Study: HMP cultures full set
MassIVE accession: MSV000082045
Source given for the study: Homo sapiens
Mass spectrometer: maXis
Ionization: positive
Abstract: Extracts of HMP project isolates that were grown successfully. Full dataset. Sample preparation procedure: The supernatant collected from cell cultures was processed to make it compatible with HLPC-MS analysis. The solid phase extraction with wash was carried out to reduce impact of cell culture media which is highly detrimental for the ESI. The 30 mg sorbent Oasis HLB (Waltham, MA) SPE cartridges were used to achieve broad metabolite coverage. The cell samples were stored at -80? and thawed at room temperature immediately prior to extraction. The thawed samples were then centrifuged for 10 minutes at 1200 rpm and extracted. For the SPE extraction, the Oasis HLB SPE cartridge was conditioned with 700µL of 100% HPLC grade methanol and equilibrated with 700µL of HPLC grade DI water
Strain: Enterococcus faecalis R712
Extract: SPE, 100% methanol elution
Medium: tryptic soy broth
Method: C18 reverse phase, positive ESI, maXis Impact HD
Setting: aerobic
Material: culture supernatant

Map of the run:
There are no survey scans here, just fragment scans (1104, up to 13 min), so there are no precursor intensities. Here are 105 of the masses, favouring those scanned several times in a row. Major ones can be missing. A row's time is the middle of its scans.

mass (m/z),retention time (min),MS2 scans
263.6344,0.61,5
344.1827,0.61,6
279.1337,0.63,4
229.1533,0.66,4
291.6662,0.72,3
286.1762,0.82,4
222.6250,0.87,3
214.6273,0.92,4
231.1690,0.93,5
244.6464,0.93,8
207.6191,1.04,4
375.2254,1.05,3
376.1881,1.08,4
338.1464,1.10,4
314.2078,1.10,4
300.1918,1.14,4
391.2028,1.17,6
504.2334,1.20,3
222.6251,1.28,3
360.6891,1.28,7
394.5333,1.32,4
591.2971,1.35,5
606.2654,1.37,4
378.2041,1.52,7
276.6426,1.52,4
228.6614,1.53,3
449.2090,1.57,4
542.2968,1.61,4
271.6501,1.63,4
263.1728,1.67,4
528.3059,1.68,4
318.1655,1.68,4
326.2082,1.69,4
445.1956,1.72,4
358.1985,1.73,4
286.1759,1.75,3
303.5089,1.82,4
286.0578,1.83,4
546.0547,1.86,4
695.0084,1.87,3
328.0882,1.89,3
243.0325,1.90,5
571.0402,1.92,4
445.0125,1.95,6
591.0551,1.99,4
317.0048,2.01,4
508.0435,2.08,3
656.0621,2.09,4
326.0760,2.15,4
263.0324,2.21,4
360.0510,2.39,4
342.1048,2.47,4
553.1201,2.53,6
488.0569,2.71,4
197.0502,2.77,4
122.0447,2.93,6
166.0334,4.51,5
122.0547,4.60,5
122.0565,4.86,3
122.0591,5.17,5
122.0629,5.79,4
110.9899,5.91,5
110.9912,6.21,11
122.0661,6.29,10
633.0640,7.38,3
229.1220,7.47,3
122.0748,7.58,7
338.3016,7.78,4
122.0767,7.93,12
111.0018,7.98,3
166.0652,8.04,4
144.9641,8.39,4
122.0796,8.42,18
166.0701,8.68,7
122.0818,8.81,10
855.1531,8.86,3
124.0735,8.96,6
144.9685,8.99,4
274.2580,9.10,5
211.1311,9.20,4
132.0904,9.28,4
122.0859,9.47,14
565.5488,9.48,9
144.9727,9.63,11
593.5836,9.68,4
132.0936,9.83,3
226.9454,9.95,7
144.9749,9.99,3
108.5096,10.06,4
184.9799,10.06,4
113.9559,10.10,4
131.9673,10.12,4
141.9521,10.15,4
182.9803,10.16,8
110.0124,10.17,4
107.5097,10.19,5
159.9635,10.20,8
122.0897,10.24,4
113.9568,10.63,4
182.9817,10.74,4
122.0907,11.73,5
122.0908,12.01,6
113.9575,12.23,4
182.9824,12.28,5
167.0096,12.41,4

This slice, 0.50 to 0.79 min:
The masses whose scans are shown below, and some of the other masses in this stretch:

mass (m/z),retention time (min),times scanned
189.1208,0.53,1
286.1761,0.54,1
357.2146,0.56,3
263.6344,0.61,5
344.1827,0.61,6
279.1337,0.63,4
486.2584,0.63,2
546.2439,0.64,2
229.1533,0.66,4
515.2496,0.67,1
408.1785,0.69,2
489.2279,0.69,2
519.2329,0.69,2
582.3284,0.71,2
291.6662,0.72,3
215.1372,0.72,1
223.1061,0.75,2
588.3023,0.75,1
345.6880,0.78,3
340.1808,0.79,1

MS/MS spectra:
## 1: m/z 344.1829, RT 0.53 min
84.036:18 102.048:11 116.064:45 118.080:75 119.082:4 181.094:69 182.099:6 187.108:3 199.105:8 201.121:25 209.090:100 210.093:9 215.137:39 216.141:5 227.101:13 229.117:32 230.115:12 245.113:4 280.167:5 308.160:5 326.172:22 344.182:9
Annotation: Fragments: 326.172 C15H24N3O5+, 229.117 C10H17N2O4+, 215.137 C10H19N2O3+, 209.090 C10H13N2O3+. Ion C15H26N3O6+, likely [M+H]+ of C15H25N3O6; structure open. Confidence 0.99.

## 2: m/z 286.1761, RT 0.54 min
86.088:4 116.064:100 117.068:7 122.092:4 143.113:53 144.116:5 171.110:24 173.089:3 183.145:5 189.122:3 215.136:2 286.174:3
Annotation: Ion C13H24N3O4+, likely [M+H]+ of C13H23N3O4; structure open. Some main peaks are unassigned, so the spectrum may be mixed.

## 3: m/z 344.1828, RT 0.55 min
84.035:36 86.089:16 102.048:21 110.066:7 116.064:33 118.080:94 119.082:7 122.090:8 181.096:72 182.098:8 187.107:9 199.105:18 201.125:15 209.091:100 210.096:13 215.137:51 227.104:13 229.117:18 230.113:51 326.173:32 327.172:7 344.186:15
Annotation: Fragment formulas: 230.113 C9H16N3O4+, 229.117 C10H17N2O4+, 215.137 C10H19N2O3+, 209.091 C10H13N2O3+, 187.107 C8H15N2O3+, 181.096 C9H13N2O2+. Ion C15H26N3O6+, likely [M+H]+ of C15H25N3O6; structure open. Confidence 0.74.

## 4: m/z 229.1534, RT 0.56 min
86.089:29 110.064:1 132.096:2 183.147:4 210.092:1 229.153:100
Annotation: Tentative composition C11H21N2O3+. This scan alone may not settle the call.

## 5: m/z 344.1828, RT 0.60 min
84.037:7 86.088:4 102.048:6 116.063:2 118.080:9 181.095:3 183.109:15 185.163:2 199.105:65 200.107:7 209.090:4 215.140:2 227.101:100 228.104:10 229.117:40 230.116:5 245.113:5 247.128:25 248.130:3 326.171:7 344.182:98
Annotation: Tentatively Pro-Glu-Val, CC(C)C(NC(=O)C(CCC(=O)O)NC(=O)C1CCCN1)C(=O)O or a related isomer (C15H25N3O6, [M+H]+). Confidence 0.62. Likely class: Carboxylic acids and derivatives.

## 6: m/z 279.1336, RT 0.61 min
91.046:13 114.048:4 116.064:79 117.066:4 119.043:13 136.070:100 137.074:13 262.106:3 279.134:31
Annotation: Composition C14H19N2O4+; not identified further. This scan alone may not settle the call. Some main peaks are unassigned, so the spectrum may be mixed.

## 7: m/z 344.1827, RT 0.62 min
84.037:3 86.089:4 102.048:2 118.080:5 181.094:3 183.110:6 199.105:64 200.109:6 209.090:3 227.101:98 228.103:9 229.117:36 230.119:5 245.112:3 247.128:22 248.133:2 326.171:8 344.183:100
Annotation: Peaks explained: 229.117 C10H17N2O4+, 227.101 C10H15N2O4+. Tentatively Pro-Glu-Val, CC(C)C(NC(=O)C(CCC(=O)O)NC(=O)C1CCCN1)C(=O)O or a related isomer (C15H25N3O6, [M+H]+). Confidence 0.63. Likely class: Carboxylic acids and derivatives.

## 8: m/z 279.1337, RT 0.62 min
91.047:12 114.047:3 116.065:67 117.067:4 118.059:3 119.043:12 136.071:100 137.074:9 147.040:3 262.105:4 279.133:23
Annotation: Tentative composition C14H19N2O4+. This scan alone may not settle the call. Some main peaks are unassigned, so the spectrum may be mixed.

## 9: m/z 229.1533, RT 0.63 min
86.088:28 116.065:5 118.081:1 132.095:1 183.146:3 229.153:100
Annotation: Tentative composition C11H21N2O3+. This scan alone may not settle the call.

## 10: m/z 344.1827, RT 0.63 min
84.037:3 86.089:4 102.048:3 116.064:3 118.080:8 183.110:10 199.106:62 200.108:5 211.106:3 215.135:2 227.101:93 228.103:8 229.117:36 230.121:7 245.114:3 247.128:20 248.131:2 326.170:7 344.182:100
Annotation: Peaks explained: 247.128 C10H19N2O5+, 229.117 C10H17N2O4+, 227.101 C10H15N2O4+. Tentatively Pro-Glu-Val, CC(C)C(NC(=O)C(CCC(=O)O)NC(=O)C1CCCN1)C(=O)O or a related isomer (C15H25N3O6, [M+H]+). Confidence 0.62. Likely class: Carboxylic acids and derivatives.

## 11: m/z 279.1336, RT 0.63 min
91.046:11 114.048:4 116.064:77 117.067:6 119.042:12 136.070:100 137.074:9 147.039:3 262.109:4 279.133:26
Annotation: Composition C14H19N2O4+; not identified further. This scan alone may not settle the call. Some main peaks are unassigned, so the spectrum may be mixed.

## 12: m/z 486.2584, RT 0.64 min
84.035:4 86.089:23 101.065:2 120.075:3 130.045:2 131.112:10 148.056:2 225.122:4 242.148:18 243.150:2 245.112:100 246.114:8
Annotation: Peaks explained: 245.112 C10H17N2O5+, 242.148 C11H20N3O3+. Composition C21H36N5O8+; not identified further. Confidence 1.00.

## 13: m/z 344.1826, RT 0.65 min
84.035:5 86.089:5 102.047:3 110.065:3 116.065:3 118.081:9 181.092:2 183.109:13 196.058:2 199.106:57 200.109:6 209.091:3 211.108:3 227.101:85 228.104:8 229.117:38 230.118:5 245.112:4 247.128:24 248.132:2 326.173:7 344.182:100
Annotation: Tentatively Val-Glu-Pro, CC(C)C(N)C(=O)NC(CCC(=O)O)C(=O)N1CCCC1C(=O)O or a related isomer (C15H25N3O6, [M+H]+). Confidence 0.53. Likely class: Carboxylic acids and derivatives. This scan alone may not settle the call.

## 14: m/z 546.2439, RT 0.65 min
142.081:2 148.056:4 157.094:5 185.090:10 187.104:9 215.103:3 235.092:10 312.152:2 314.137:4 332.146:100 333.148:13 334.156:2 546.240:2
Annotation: Ion C22H36N5O11+, likely [M+H]+ of C22H35N5O11; structure open. Confidence 0.97. Likely class: Polypeptides.
Possible structures for C22H35N5O11 [M+H]+ (probability): 0.22 CC(C)C(NC(=O)C(N)CC(=O)O)C(=O)N1CCCC1C(=O)NC(CO)C(=O)NC(CCC(=O)O)C(=O)O (in silico); 0.78 something else

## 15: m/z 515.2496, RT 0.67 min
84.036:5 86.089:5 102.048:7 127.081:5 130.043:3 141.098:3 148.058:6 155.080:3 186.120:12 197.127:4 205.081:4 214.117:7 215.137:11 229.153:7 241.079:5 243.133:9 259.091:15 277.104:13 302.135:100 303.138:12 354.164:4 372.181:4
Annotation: Tentative composition C21H35N6O9+. This scan alone may not settle the call. Confidence 0.59.
Possible structures for C21H34N6O9 [M+H]+ (probability): 0.11 CC(C)C(NC(=O)C(N)CC(N)=O)C(=O)N1CCCC1C(=O)NCC(=O)NC(CCC(=O)O)C(=O)O (in silico); 0.89 something else

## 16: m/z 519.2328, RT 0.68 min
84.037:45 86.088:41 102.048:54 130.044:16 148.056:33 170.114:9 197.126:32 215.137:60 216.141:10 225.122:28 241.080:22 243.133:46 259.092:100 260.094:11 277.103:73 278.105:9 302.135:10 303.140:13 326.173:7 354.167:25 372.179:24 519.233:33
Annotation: Tentative composition C21H35N4O11+. This scan alone may not settle the call. Confidence 0.66.

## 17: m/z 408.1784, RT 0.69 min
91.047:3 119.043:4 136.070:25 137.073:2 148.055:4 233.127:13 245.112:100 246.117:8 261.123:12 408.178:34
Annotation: Fragment formulas: 245.112 C10H17N2O5+, 136.070 C3H10N3O3+. [M+H]+ of C19H25N3O7; probably Tyr-Pro-Glu, NC(Cc1ccc(O)cc1)C(=O)N1CCCC1C(=O)NC(CCC(=O)O)C(=O)O or a near isomer. Confidence 0.77. Likely class: Polypeptides.

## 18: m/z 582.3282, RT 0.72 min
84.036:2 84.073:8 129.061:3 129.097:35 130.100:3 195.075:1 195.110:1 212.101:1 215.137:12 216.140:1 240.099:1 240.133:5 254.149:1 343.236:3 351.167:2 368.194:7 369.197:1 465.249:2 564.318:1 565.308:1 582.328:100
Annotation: Ion C26H44N7O8+, likely [M+H]+ of C26H43N7O8; structure open.

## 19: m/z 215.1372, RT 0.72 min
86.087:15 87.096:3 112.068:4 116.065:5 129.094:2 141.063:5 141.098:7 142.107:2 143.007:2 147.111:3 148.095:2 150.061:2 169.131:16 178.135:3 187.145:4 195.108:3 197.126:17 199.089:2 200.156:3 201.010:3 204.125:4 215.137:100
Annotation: Composition C10H19N2O3+; not identified further. This scan alone may not settle the call.

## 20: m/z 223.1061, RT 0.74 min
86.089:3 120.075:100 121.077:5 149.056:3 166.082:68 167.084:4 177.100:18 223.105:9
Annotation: Tentative composition C11H15N2O3+. This scan alone may not settle the call. Some main peaks are unassigned, so the spectrum may be mixed.

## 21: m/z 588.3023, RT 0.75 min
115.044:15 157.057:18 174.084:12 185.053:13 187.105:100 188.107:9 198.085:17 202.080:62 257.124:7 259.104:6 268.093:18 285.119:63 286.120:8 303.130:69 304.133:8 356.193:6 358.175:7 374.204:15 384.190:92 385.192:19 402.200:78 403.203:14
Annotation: Tentative composition C24H42N7O10+. Confidence 0.78. Likely class: Carboxylic acids and derivatives.

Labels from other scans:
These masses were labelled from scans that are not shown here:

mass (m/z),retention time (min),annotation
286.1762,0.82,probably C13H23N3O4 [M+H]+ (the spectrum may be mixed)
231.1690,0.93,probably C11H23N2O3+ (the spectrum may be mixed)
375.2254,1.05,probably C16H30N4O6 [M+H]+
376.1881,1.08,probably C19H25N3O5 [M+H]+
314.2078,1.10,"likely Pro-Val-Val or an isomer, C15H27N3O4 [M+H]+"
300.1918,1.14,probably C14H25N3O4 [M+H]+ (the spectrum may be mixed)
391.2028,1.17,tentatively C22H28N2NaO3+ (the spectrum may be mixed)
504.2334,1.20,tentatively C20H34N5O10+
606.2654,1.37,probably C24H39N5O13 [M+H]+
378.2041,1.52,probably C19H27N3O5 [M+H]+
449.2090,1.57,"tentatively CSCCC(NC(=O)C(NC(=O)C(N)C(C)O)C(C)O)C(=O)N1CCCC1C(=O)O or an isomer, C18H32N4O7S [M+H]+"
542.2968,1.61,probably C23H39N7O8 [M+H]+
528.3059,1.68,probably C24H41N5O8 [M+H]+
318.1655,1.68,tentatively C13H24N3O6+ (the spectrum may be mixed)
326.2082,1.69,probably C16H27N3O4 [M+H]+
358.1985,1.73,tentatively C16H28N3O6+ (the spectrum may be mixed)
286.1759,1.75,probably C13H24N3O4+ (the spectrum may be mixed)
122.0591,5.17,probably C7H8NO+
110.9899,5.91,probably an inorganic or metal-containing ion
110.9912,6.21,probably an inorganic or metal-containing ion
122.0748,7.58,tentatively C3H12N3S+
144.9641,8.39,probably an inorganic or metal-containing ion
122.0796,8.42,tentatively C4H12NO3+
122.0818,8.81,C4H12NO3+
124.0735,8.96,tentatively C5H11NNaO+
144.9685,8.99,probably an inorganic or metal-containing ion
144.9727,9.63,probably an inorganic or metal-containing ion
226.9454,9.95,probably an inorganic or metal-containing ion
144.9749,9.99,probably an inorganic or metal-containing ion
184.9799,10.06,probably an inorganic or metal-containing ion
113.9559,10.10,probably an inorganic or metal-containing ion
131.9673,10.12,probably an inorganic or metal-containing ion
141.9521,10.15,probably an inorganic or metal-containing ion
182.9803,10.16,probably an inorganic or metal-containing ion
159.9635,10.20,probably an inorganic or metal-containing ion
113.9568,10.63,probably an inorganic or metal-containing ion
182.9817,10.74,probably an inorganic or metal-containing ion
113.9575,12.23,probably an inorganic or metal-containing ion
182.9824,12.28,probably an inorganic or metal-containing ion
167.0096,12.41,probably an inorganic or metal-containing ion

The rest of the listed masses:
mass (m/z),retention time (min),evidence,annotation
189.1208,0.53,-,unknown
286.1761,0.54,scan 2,probably C13H23N3O4 [M+H]+ (the spectrum may be mixed)
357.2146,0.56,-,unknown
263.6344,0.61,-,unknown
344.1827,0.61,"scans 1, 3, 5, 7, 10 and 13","tentatively Pro-Glu-Val or an isomer, C15H25N3O6 [M+H]+"
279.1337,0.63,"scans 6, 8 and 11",probably C14H19N2O4+ (the spectrum may be mixed)
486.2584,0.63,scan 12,C21H36N5O8+
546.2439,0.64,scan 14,probably C22H35N5O11 [M+H]+
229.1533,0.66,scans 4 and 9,tentatively C11H21N2O3+
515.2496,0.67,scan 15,tentatively C21H35N6O9+
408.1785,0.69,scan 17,"likely Tyr-Pro-Glu or an isomer, C19H25N3O7 [M+H]+"
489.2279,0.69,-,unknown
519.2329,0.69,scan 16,tentatively C21H35N4O11+
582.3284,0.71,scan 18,probably C26H43N7O8 [M+H]+
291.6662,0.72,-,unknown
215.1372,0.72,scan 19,probably C10H19N2O3+
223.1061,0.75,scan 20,tentatively C11H15N2O3+ (the spectrum may be mixed)
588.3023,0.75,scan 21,tentatively C24H42N7O10+
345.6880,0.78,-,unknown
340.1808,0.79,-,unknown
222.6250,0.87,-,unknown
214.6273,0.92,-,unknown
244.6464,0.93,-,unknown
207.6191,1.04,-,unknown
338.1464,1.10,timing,probably [M+K]+ of the molecule that gives 300.1918 (C14H25N3O4)
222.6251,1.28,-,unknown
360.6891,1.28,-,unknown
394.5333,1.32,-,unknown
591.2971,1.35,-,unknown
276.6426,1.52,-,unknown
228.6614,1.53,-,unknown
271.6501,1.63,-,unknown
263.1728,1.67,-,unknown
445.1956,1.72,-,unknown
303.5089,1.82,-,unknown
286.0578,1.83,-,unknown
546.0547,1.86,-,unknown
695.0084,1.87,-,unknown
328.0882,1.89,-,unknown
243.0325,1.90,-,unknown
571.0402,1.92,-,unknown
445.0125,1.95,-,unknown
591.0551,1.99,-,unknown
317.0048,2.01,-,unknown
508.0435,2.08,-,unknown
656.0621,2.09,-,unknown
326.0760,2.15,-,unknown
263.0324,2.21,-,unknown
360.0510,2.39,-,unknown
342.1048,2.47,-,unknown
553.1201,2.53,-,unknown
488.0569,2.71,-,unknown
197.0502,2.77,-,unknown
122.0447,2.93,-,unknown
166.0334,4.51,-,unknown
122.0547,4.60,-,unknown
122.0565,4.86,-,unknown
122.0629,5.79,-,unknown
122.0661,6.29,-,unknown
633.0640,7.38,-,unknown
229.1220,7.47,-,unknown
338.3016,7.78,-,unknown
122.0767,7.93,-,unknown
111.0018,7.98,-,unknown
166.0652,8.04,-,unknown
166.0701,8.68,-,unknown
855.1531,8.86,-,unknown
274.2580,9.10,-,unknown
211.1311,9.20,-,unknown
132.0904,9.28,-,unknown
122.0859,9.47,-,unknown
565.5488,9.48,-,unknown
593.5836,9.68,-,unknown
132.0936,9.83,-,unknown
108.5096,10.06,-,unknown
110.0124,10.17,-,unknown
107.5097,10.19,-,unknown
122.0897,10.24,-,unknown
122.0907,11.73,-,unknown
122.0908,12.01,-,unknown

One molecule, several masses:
- At 1.14 min, 2 masses probably come from one molecule, C14H25N3O4: 300.1918 [M+H]+ and 338.1464 [M+K]+.